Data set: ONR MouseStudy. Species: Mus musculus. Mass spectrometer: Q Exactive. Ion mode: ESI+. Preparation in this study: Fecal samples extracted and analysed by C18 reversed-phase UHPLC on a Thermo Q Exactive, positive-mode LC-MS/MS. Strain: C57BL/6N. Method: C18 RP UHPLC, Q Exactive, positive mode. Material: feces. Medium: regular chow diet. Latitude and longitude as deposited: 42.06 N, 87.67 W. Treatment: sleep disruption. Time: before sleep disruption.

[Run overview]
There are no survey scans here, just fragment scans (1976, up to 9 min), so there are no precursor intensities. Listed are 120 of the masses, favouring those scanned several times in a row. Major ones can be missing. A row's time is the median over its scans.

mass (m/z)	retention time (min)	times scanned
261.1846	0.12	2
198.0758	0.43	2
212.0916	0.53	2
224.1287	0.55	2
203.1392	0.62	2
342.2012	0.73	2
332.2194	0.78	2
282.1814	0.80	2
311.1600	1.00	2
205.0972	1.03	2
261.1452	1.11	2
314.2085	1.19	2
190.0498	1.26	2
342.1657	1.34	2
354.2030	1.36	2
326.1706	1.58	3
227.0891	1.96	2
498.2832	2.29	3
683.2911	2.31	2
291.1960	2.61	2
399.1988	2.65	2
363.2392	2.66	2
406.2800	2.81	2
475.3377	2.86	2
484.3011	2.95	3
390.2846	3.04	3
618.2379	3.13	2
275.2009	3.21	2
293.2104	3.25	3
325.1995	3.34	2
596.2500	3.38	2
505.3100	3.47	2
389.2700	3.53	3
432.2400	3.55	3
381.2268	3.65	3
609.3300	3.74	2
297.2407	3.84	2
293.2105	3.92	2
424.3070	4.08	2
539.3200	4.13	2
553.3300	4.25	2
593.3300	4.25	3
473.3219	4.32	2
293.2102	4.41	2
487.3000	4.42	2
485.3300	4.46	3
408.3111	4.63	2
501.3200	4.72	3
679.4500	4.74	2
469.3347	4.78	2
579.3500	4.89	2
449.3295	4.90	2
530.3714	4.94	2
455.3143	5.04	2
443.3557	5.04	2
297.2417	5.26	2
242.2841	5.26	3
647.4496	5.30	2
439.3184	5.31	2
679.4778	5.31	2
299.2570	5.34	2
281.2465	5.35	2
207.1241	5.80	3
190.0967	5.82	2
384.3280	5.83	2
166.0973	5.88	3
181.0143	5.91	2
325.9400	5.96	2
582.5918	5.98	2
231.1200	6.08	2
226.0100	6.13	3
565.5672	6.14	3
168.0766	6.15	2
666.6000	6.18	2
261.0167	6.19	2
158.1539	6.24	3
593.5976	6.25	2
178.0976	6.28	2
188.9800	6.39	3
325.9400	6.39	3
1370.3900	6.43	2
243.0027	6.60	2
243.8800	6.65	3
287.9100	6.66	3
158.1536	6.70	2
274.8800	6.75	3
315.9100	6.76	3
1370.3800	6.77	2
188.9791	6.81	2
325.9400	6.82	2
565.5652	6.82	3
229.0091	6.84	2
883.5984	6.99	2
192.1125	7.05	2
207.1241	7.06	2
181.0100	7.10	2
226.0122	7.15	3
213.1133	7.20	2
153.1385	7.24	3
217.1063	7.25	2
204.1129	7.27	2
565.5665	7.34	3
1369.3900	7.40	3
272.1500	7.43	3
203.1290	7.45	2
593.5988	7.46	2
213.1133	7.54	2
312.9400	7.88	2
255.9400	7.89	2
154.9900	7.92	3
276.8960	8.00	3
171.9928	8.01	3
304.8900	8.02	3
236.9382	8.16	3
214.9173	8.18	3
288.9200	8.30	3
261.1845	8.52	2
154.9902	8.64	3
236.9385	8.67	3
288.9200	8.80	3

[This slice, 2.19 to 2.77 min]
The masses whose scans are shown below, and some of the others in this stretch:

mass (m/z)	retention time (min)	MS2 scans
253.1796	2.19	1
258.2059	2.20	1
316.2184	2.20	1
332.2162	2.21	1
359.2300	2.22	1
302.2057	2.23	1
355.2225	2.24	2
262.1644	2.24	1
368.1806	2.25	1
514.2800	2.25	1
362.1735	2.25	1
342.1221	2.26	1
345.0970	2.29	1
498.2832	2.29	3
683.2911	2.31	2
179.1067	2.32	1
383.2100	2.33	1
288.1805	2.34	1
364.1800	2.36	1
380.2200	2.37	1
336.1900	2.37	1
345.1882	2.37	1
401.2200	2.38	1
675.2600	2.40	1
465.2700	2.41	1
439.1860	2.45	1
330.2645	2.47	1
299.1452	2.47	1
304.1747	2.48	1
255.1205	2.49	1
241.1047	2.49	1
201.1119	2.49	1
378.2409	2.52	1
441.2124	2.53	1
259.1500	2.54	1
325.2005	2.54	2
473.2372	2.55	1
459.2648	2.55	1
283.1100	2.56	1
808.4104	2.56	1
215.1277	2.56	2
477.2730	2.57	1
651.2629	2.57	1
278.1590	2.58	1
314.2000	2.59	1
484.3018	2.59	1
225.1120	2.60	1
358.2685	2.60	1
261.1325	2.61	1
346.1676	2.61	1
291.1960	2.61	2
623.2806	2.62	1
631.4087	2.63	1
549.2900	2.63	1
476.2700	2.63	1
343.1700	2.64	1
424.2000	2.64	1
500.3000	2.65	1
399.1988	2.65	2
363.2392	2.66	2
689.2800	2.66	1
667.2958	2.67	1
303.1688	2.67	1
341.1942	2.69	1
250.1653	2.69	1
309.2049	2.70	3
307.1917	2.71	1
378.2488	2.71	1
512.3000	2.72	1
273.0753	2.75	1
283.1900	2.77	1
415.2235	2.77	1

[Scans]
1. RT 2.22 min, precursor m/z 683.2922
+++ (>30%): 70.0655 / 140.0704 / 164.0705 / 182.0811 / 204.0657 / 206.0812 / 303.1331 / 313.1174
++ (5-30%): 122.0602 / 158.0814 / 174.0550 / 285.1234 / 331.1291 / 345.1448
Best ion formula, uncertain: C29H43N6O13+. This spectrum alone may not be enough to confirm it.
Assigned peaks: 285.1234 C16H17N2O3+; 206.0812 C11H12NO3+; 204.0657 C11H10NO3+; 182.0811 C9H12NO3+; 174.0550 C10H8NO2+; 164.0705 C9H10NO2+; 158.0814 C7H12NO3+; 140.0704 C7H10NO2+; 122.0602 C7H8NO+; 70.0655 C4H8N+

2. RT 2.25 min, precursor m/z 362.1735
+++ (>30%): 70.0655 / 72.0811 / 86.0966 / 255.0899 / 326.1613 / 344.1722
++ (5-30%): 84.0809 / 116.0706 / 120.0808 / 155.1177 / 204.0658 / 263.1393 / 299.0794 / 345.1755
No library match. No formula scored well. Small ions: 120.0808 C8H10N+, 116.0706 C5H10NO2+, 86.0966 C5H12N+, 84.0809 C5H10N+, 72.0811 C4H10N+, 70.0655 C4H8N+.

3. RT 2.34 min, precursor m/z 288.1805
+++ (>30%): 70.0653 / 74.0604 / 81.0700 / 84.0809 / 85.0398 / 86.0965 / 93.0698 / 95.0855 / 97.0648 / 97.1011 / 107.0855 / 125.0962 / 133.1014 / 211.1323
Best ion formula, uncertain: C14H26NO5+.
Assigned peaks: 211.1323 C12H19O3+ loss of C2H7NO2; 125.0962 C8H13O+ loss of C6H13NO4; 107.0855 C8H11+ loss of C6H15NO5; 97.1011 C7H13+ loss of C7H13NO5; 97.0648 C6H9O+ loss of C8H17NO4; 95.0855 C7H11+ loss of C7H15NO5; 93.0698 C7H9+ loss of C7H17NO5; 86.0965 C5H12N+; 84.0809 C5H10N+; 81.0700 C6H9+; 74.0604 C3H8NO+; 70.0653 C4H8N+

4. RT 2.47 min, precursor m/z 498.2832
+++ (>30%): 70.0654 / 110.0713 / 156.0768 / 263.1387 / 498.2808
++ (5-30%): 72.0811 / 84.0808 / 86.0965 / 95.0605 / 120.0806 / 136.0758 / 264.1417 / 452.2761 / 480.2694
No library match. Candidate ion formulas, none certain: C24H40N3O8+ 0.30. Losses from the precursor: CH2O2 to 452.2761. Small ions: 120.0806 C8H10N+, 95.0605 C5H7N2+, 86.0965 C5H12N+, 84.0808 C5H10N+, 72.0811 C4H10N+, 70.0654 C4H8N+.

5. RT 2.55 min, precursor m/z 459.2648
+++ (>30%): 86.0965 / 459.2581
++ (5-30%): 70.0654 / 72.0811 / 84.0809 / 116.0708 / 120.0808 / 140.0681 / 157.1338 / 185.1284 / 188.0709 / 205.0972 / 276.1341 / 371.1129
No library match. No formula scored well. Small ions: 120.0808 C8H10N+, 116.0708 C5H10NO2+, 86.0965 C5H12N+, 84.0809 C5H10N+, 72.0811 C4H10N+, 70.0654 C4H8N+.

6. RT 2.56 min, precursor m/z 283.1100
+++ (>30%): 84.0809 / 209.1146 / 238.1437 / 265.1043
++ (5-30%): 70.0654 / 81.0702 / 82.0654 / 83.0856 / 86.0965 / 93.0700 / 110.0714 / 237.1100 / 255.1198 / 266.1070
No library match. No formula scored well. Small ions: 93.0700 C7H9+, 86.0965 C5H12N+, 84.0809 C5H10N+, 83.0856 C6H11+, 82.0654 C5H8N+, 81.0702 C6H9+, 70.0654 C4H8N+.

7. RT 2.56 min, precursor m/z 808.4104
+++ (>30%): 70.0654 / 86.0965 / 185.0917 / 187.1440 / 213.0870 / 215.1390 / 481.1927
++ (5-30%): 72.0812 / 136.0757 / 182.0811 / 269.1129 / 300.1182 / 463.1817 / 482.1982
C37H58N7O13+; most likely C37H57N7O13 as [M+H]+. No structure assigned.
Assigned peaks: 215.1390 C10H19N2O3+; 187.1440 C9H19N2O2+; 185.0917 C8H13N2O3+; 182.0811 C9H12NO3+; 136.0757 C8H10NO+; 86.0965 C5H12N+; 72.0812 C4H10N+; 70.0654 C4H8N+

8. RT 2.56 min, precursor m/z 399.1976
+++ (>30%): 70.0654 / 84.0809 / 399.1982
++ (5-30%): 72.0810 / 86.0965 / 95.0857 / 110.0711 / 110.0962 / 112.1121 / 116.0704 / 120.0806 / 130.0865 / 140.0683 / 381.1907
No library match. No formula scored well. Small ions: 120.0806 C8H10N+, 116.0704 C5H10NO2+, 112.1121 C7H14N+, 110.0962 C7H12N+, 95.0857 C7H11+, 86.0965 C5H12N+, 84.0809 C5H10N+, 72.0810 C4H10N+, 70.0654 C4H8N+.

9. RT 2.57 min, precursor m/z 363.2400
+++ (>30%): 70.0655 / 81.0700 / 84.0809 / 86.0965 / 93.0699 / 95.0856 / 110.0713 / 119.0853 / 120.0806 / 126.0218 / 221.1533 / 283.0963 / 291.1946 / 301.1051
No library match. No formula scored well. Small ions: 120.0806 C8H10N+, 119.0853 C9H11+, 95.0856 C7H11+, 93.0699 C7H9+, 86.0965 C5H12N+, 84.0809 C5H10N+, 81.0700 C6H9+, 70.0655 C4H8N+.

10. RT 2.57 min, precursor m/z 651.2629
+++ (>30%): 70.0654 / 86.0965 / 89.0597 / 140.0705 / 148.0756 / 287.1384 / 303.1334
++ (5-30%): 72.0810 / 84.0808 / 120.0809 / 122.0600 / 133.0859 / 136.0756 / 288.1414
Best ion formula, uncertain: C33H39N4O10+.
Assigned peaks: 303.1334 C16H19N2O4+; 287.1384 C16H19N2O3+; 148.0756 C9H10NO+; 140.0705 C7H10NO2+; 136.0756 C8H10NO+; 122.0600 C7H8NO+; 120.0809 C8H10N+; 89.0597 C4H9O2+; 86.0965 C5H12N+; 84.0808 C5H10N+; 72.0810 C4H10N+; 70.0654 C4H8N+

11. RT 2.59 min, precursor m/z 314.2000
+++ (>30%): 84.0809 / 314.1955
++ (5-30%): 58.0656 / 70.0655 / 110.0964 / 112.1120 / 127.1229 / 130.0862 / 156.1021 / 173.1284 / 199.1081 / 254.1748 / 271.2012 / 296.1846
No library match. No formula scored well. Small ions: 127.1229 C7H15N2+, 112.1120 C7H14N+, 110.0964 C7H12N+, 84.0809 C5H10N+, 70.0655 C4H8N+, 58.0656 C3H8N+.

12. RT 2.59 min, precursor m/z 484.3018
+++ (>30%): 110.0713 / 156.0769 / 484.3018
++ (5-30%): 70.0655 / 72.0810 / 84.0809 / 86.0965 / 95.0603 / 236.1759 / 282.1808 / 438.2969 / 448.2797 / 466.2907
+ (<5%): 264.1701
Best ion formula, uncertain: C24H42N3O7+.
Assigned peaks: 484.3018 C24H42N3O7+ precursor; 466.2907 C24H40N3O6+ loss of H2O; 448.2797 C24H38N3O5+ loss of 2 H2O; 438.2969 C23H40N3O5+ loss of CH2O2; 282.1808 C14H24N3O3+; 264.1701 C14H22N3O2+; 236.1759 C13H22N3O+; 156.0769 C6H10N3O2+; 110.0713 C5H8N3+; 95.0603 C5H7N2+; 86.0965 C5H12N+; 84.0809 C5H10N+; 72.0810 C4H10N+; 70.0655 C4H8N+

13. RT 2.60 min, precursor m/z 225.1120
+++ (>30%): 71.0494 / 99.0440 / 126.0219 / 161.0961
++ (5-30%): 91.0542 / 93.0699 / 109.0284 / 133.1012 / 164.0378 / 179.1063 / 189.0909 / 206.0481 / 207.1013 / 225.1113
C12H17O4+; most likely C12H16O4 as [M+H]+. No structure assigned.
Assigned peaks: 225.1113 C12H17O4+ precursor; 207.1013 C12H15O3+ loss of H2O; 189.0909 C12H13O2+ loss of 2 H2O; 179.1063 C11H15O2+ loss of CH2O2; 161.0961 C11H13O+ loss of CH2O2 + H2O; 109.0284 C6H5O2+ loss of C6H12O2; 99.0440 C5H7O2+ loss of C7H10O2; 93.0699 C7H9+ loss of C5H8O4; 91.0542 C7H7+ loss of C5H10O4; 71.0494 C4H7O+ loss of C8H10O3

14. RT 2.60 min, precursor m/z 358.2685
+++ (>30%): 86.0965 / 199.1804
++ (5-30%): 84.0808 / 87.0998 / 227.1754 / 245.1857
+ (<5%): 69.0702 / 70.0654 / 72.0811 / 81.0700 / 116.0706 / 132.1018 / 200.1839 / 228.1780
C18H36N3O4+; most likely C18H35N3O4 as [M+H]+. No structure assigned.
Structure candidates for C18H35N3O4 [M+H]+, most likely first: 0.15 Leu-leu-leu, CC(C)CC(N)C(=O)NC(CC(C)C)C(=O)NC(CC(C)C)C(=O)O; 0.04 Ile-Ile-Ile, CCC(C)C(N)C(=O)NC(C(=O)NC(C(=O)O)C(C)CC)C(C)CC; 0.81 other
Assigned peaks: 245.1857 C12H25N2O3+ loss of C6H11NO; 227.1754 C12H23N2O2+ loss of C6H13NO2; 199.1804 C11H23N2O+ loss of C7H13NO3; 86.0965 C5H12N+; 84.0808 C5H10N+

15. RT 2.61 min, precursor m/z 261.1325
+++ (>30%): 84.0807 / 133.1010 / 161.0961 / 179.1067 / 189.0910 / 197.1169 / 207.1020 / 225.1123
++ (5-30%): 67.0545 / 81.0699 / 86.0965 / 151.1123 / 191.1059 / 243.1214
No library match. No formula scored well. Losses from the precursor: H2O to 243.1214, 2 H2O to 225.1123, 3 H2O to 207.1020, CH2O2 + H2O to 197.1169. Small ions: 151.1123 C10H15O+, 86.0965 C5H12N+, 84.0807 C5H10N+, 81.0699 C6H9+, 67.0545 C5H7+.

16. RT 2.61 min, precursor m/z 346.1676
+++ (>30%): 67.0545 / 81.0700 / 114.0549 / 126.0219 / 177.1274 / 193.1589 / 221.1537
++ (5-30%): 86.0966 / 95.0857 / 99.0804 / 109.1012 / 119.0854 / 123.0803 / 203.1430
The ion is C16H28NO5S+. This scan alone may not settle the call.
Assigned peaks: 221.1537 C14H21O2+ loss of C2H7NO3S; 203.1430 C14H19O+; 193.1589 C13H21O+ loss of C3H7NO4S; 177.1274 C12H17O+ loss of C4H11NO4S; 126.0219 C2H8NO3S+; 123.0803 C8H11O+; 119.0854 C9H11+; 114.0549 C5H8NO2+; 109.1012 C8H13+; 99.0804 C6H11O+; 95.0857 C7H11+; 86.0966 C5H12N+; 81.0700 C6H9+; 67.0545 C5H7+

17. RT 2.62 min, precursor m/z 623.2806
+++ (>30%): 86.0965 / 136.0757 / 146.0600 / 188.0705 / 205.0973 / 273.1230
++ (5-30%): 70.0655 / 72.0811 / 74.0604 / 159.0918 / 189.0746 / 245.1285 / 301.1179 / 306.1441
Best ion formula, uncertain: C31H39N6O8+.
Assigned peaks: 306.1441 C15H20N3O4+; 273.1230 C15H17N2O3+; 245.1285 C14H17N2O2+; 205.0973 C11H13N2O2+; 188.0705 C11H10NO2+; 159.0918 C10H11N2+; 146.0600 C9H8NO+; 136.0757 C8H10NO+; 86.0965 C5H12N+; 74.0604 C3H8NO+; 72.0811 C4H10N+; 70.0655 C4H8N+

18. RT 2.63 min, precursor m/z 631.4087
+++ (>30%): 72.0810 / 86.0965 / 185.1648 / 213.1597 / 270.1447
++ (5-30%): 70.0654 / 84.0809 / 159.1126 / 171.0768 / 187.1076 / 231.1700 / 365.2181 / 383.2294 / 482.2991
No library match. No formula scored well. Small ions: 86.0965 C5H12N+, 84.0809 C5H10N+, 72.0810 C4H10N+, 70.0654 C4H8N+.

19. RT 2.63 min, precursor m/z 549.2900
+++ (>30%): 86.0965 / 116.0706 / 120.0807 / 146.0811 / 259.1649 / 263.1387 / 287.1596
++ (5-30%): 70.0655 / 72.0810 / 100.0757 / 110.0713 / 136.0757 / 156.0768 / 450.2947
C27H41N4O8+; most likely C27H40N4O8 as [M+H]+. No structure assigned.
Assigned peaks: 450.2947 C24H40N3O5+ loss of C3HNO3; 287.1596 C13H23N2O5+; 263.1387 C14H19N2O3+; 259.1649 C12H23N2O4+; 156.0768 C6H10N3O2+; 146.0811 C6H12NO3+; 136.0757 C8H10NO+; 120.0807 C8H10N+; 116.0706 C5H10NO2+; 110.0713 C5H8N3+; 100.0757 C5H10NO+; 86.0965 C5H12N+; 72.0810 C4H10N+; 70.0655 C4H8N+

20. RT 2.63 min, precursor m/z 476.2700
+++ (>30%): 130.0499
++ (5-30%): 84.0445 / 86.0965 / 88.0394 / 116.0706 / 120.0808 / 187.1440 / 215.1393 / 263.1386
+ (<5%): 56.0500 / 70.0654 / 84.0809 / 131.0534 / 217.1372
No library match. No formula scored well. Small ions: 130.0499 C5H8NO3+, 120.0808 C8H10N+, 116.0706 C5H10NO2+, 88.0394 C3H6NO2+, 86.0965 C5H12N+, 84.0445 C4H6NO+.

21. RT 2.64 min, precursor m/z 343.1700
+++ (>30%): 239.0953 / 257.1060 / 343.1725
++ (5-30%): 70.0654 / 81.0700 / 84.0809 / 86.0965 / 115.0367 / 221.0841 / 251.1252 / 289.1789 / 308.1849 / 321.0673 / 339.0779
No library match. No formula scored well. Small ions: 86.0965 C5H12N+, 84.0809 C5H10N+, 81.0700 C6H9+, 70.0654 C4H8N+.

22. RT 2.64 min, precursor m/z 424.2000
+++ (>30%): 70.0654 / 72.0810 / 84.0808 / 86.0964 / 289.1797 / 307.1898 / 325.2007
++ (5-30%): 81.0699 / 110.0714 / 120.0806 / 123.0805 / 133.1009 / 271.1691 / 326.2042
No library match. No formula scored well. Small ions: 120.0806 C8H10N+, 86.0964 C5H12N+, 84.0808 C5H10N+, 81.0699 C6H9+, 72.0810 C4H10N+, 70.0654 C4H8N+.

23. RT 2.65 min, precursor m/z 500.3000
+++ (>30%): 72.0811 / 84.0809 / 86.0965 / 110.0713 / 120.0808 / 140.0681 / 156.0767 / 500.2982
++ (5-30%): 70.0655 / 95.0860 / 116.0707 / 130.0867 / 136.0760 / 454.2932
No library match. Candidate ion formulas, none certain: C24H42N3O8+ 0.20. Losses from the precursor: CH2O2 to 454.2932. Small ions: 120.0808 C8H10N+, 116.0707 C5H10NO2+, 95.0860 C7H11+, 86.0965 C5H12N+, 84.0809 C5H10N+, 72.0811 C4H10N+, 70.0655 C4H8N+.

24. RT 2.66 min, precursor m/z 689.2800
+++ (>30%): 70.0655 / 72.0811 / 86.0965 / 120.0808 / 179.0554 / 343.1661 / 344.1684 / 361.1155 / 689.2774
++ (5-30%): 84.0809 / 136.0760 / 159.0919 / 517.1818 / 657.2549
Best ion formula, uncertain: C34H42N4NaO10+.
Assigned peaks: 689.2774 C34H42N4NaO10+ precursor; 657.2549 C33H38N4NaO9+ loss of CH4O; 159.0919 C10H11N2+; 136.0760 C8H10NO+; 120.0808 C8H10N+; 86.0965 C5H12N+; 84.0809 C5H10N+; 72.0811 C4H10N+; 70.0655 C4H8N+

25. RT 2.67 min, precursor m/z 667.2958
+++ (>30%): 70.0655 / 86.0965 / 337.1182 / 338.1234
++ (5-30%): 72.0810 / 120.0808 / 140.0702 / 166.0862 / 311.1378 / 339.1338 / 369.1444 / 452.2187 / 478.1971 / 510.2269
Best ion formula, uncertain: C34H43N4O10+. This scan alone may not settle the call.
Assigned peaks: 478.1971 C26H28N3O6+ loss of C8H15NO4; 369.1444 C20H21N2O5+; 339.1338 C19H19N2O4+; 337.1182 C19H17N2O4+; 311.1378 C18H19N2O3+; 166.0862 C9H12NO2+; 140.0702 C7H10NO2+; 120.0808 C8H10N+; 86.0965 C5H12N+; 72.0810 C4H10N+; 70.0655 C4H8N+

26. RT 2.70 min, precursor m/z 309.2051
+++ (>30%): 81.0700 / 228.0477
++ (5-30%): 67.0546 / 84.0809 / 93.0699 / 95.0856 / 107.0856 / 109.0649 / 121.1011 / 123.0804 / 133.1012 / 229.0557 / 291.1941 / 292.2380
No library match. No formula scored well. Losses from the precursor: H2O to 291.1941. Small ions: 107.0856 C8H11+, 95.0856 C7H11+, 93.0699 C7H9+, 84.0809 C5H10N+, 81.0700 C6H9+, 67.0546 C5H7+.

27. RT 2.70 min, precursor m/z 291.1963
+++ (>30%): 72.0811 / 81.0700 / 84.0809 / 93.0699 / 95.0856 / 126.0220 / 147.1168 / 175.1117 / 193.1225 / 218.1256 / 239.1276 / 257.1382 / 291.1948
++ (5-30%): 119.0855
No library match. No formula scored well. Small ions: 147.1168 C11H15+, 119.0855 C9H11+, 95.0856 C7H11+, 93.0699 C7H9+, 84.0809 C5H10N+, 81.0700 C6H9+, 72.0811 C4H10N+.

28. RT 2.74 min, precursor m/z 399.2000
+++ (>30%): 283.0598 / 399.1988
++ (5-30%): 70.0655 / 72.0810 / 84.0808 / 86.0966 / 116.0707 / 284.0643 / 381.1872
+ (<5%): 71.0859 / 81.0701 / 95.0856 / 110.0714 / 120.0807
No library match. No formula scored well. Small ions: 120.0807 C8H10N+, 116.0707 C5H10NO2+, 95.0856 C7H11+, 86.0966 C5H12N+, 84.0808 C5H10N+, 81.0701 C6H9+, 72.0810 C4H10N+, 71.0859 C5H11+, 70.0655 C4H8N+.

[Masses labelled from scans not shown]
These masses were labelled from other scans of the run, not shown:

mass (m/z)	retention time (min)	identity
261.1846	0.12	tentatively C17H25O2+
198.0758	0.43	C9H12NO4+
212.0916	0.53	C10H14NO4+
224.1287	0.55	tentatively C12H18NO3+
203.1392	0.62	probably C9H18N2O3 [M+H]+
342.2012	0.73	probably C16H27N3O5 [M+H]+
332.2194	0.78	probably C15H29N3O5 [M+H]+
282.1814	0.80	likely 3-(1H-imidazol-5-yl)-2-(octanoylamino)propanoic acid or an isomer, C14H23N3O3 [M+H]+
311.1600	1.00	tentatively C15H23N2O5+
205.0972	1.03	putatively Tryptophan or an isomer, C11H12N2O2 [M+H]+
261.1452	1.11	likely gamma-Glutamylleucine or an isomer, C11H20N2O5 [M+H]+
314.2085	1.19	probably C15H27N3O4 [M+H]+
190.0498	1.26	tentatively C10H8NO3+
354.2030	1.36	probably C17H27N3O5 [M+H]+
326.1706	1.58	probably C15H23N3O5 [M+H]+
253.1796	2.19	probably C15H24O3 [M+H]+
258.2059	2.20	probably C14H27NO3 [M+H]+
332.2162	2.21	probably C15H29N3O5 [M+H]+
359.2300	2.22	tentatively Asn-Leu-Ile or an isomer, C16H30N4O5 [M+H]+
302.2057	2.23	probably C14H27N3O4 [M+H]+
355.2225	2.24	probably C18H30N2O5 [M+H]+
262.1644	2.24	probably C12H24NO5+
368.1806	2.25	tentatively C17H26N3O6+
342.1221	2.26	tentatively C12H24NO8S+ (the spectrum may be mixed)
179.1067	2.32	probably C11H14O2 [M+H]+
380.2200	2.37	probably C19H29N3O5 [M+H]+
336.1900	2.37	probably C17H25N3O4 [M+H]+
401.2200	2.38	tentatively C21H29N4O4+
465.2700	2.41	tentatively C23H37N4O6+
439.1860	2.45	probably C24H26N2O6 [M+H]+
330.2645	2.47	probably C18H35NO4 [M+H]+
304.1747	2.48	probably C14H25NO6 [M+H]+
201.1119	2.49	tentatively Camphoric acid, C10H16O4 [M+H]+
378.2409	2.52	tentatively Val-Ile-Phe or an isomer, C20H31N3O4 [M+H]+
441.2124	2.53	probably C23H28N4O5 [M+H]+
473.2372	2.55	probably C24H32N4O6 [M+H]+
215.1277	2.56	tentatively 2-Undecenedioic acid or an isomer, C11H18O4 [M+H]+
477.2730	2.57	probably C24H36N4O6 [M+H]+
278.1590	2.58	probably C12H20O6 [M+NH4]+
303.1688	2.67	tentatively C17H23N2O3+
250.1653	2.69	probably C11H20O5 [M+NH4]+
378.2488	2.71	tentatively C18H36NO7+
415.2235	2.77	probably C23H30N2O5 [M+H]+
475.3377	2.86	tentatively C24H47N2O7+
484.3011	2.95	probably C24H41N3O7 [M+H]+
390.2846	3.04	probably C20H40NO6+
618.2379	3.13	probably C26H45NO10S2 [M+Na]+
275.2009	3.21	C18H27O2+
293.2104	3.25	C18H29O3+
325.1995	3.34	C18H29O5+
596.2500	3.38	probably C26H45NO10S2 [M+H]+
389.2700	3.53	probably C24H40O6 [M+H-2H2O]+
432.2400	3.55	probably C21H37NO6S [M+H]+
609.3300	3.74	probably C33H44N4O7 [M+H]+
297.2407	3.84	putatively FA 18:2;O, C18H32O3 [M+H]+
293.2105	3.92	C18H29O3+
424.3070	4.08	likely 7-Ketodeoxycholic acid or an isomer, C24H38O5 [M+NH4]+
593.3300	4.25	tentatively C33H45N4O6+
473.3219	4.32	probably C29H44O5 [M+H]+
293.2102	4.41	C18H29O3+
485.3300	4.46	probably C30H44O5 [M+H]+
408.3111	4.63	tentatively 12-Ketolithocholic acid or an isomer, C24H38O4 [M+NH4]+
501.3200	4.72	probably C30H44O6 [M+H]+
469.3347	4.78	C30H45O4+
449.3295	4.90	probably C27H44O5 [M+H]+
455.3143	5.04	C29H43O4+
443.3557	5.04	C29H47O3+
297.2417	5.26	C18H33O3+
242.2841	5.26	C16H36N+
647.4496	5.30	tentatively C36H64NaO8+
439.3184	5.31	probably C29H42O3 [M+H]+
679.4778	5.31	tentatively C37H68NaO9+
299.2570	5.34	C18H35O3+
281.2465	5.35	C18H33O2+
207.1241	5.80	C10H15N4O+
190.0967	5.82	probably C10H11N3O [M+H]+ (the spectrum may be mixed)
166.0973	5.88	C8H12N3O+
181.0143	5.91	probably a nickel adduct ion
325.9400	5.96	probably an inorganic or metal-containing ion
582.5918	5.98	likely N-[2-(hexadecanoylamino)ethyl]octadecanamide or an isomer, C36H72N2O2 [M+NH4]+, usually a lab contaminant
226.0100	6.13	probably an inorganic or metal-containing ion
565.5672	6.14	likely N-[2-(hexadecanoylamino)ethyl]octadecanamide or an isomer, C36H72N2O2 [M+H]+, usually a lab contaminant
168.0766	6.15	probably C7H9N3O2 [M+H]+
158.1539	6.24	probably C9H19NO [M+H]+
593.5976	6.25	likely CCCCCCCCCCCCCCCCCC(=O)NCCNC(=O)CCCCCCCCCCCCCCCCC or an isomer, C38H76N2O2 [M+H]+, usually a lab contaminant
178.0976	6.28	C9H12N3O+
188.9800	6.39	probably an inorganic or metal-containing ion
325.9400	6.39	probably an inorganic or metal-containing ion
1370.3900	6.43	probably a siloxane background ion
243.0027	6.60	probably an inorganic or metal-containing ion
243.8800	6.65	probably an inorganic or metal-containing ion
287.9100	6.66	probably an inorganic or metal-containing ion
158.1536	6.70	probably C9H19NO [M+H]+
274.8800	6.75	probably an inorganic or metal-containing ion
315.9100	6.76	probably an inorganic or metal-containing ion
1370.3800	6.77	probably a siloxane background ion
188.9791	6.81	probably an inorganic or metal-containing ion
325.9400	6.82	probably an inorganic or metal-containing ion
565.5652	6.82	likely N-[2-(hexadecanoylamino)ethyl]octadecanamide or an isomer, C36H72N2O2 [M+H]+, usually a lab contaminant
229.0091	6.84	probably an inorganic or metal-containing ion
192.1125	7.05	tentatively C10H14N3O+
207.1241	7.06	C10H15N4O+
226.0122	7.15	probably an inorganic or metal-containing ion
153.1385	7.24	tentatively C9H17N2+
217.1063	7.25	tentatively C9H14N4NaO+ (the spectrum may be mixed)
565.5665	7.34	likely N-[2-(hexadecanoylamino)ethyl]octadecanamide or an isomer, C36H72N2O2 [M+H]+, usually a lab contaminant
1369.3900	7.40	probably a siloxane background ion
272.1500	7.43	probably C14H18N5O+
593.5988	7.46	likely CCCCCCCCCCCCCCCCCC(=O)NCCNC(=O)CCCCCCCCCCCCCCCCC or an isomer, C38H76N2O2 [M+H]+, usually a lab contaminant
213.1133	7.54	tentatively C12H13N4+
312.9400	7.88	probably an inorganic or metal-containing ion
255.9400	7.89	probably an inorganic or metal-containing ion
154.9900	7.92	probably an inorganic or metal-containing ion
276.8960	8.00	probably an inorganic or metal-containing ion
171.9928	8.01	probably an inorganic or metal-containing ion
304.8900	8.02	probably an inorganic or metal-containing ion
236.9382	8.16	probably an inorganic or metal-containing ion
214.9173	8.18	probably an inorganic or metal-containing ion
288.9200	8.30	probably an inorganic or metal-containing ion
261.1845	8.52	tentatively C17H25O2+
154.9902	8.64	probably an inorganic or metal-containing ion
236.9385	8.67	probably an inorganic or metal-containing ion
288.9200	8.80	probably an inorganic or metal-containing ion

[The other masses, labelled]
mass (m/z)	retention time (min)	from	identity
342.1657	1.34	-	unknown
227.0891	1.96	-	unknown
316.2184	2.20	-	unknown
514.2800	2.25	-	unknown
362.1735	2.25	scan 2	unknown
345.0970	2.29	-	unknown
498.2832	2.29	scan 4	unknown
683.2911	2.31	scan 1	tentatively C29H43N6O13+
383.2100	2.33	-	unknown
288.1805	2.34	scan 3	tentatively C14H26NO5+
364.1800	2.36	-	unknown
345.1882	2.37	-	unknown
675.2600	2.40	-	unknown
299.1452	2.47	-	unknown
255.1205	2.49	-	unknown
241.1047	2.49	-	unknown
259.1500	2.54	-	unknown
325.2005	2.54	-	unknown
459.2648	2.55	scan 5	unknown
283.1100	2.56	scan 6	unknown
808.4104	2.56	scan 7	probably C37H57N7O13 [M+H]+
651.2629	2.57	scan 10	tentatively C33H39N4O10+
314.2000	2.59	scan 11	unknown
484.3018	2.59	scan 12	tentatively C24H42N3O7+
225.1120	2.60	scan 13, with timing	probably [M+H-2H2O]+ of the molecule that gives 278.1590 (C12H20O6)
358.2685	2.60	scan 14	probably C18H35N3O4 [M+H]+
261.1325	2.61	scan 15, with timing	probably [M+H]+ of the molecule that gives 278.1590 (C12H20O6)
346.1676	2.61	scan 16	probably C16H28NO5S+
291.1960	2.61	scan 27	unknown
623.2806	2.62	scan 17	tentatively C31H39N6O8+
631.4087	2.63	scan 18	unknown
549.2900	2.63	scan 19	probably C27H40N4O8 [M+H]+
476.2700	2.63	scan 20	unknown
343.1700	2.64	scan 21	unknown
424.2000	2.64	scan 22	unknown
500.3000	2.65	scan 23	unknown
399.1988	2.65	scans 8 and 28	unknown
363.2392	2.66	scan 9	unknown
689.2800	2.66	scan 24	tentatively C34H42N4NaO10+
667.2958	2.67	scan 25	tentatively C34H43N4O10+
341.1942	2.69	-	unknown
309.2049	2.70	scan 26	unknown
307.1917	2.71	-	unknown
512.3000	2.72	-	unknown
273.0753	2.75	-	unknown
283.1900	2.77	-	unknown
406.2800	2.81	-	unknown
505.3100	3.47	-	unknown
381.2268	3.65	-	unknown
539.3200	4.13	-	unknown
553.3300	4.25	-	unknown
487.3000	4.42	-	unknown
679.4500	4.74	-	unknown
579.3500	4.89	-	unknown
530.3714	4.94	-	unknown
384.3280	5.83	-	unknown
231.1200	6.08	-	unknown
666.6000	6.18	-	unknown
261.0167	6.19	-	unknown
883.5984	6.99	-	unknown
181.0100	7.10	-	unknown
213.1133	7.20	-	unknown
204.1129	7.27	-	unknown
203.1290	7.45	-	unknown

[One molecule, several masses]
- At 2.58 min, 3 masses probably come from one molecule, C12H20O6: 278.1590 [M+NH4]+, 261.1325 [M+H]+ and 225.1120 [M+H-2H2O]+.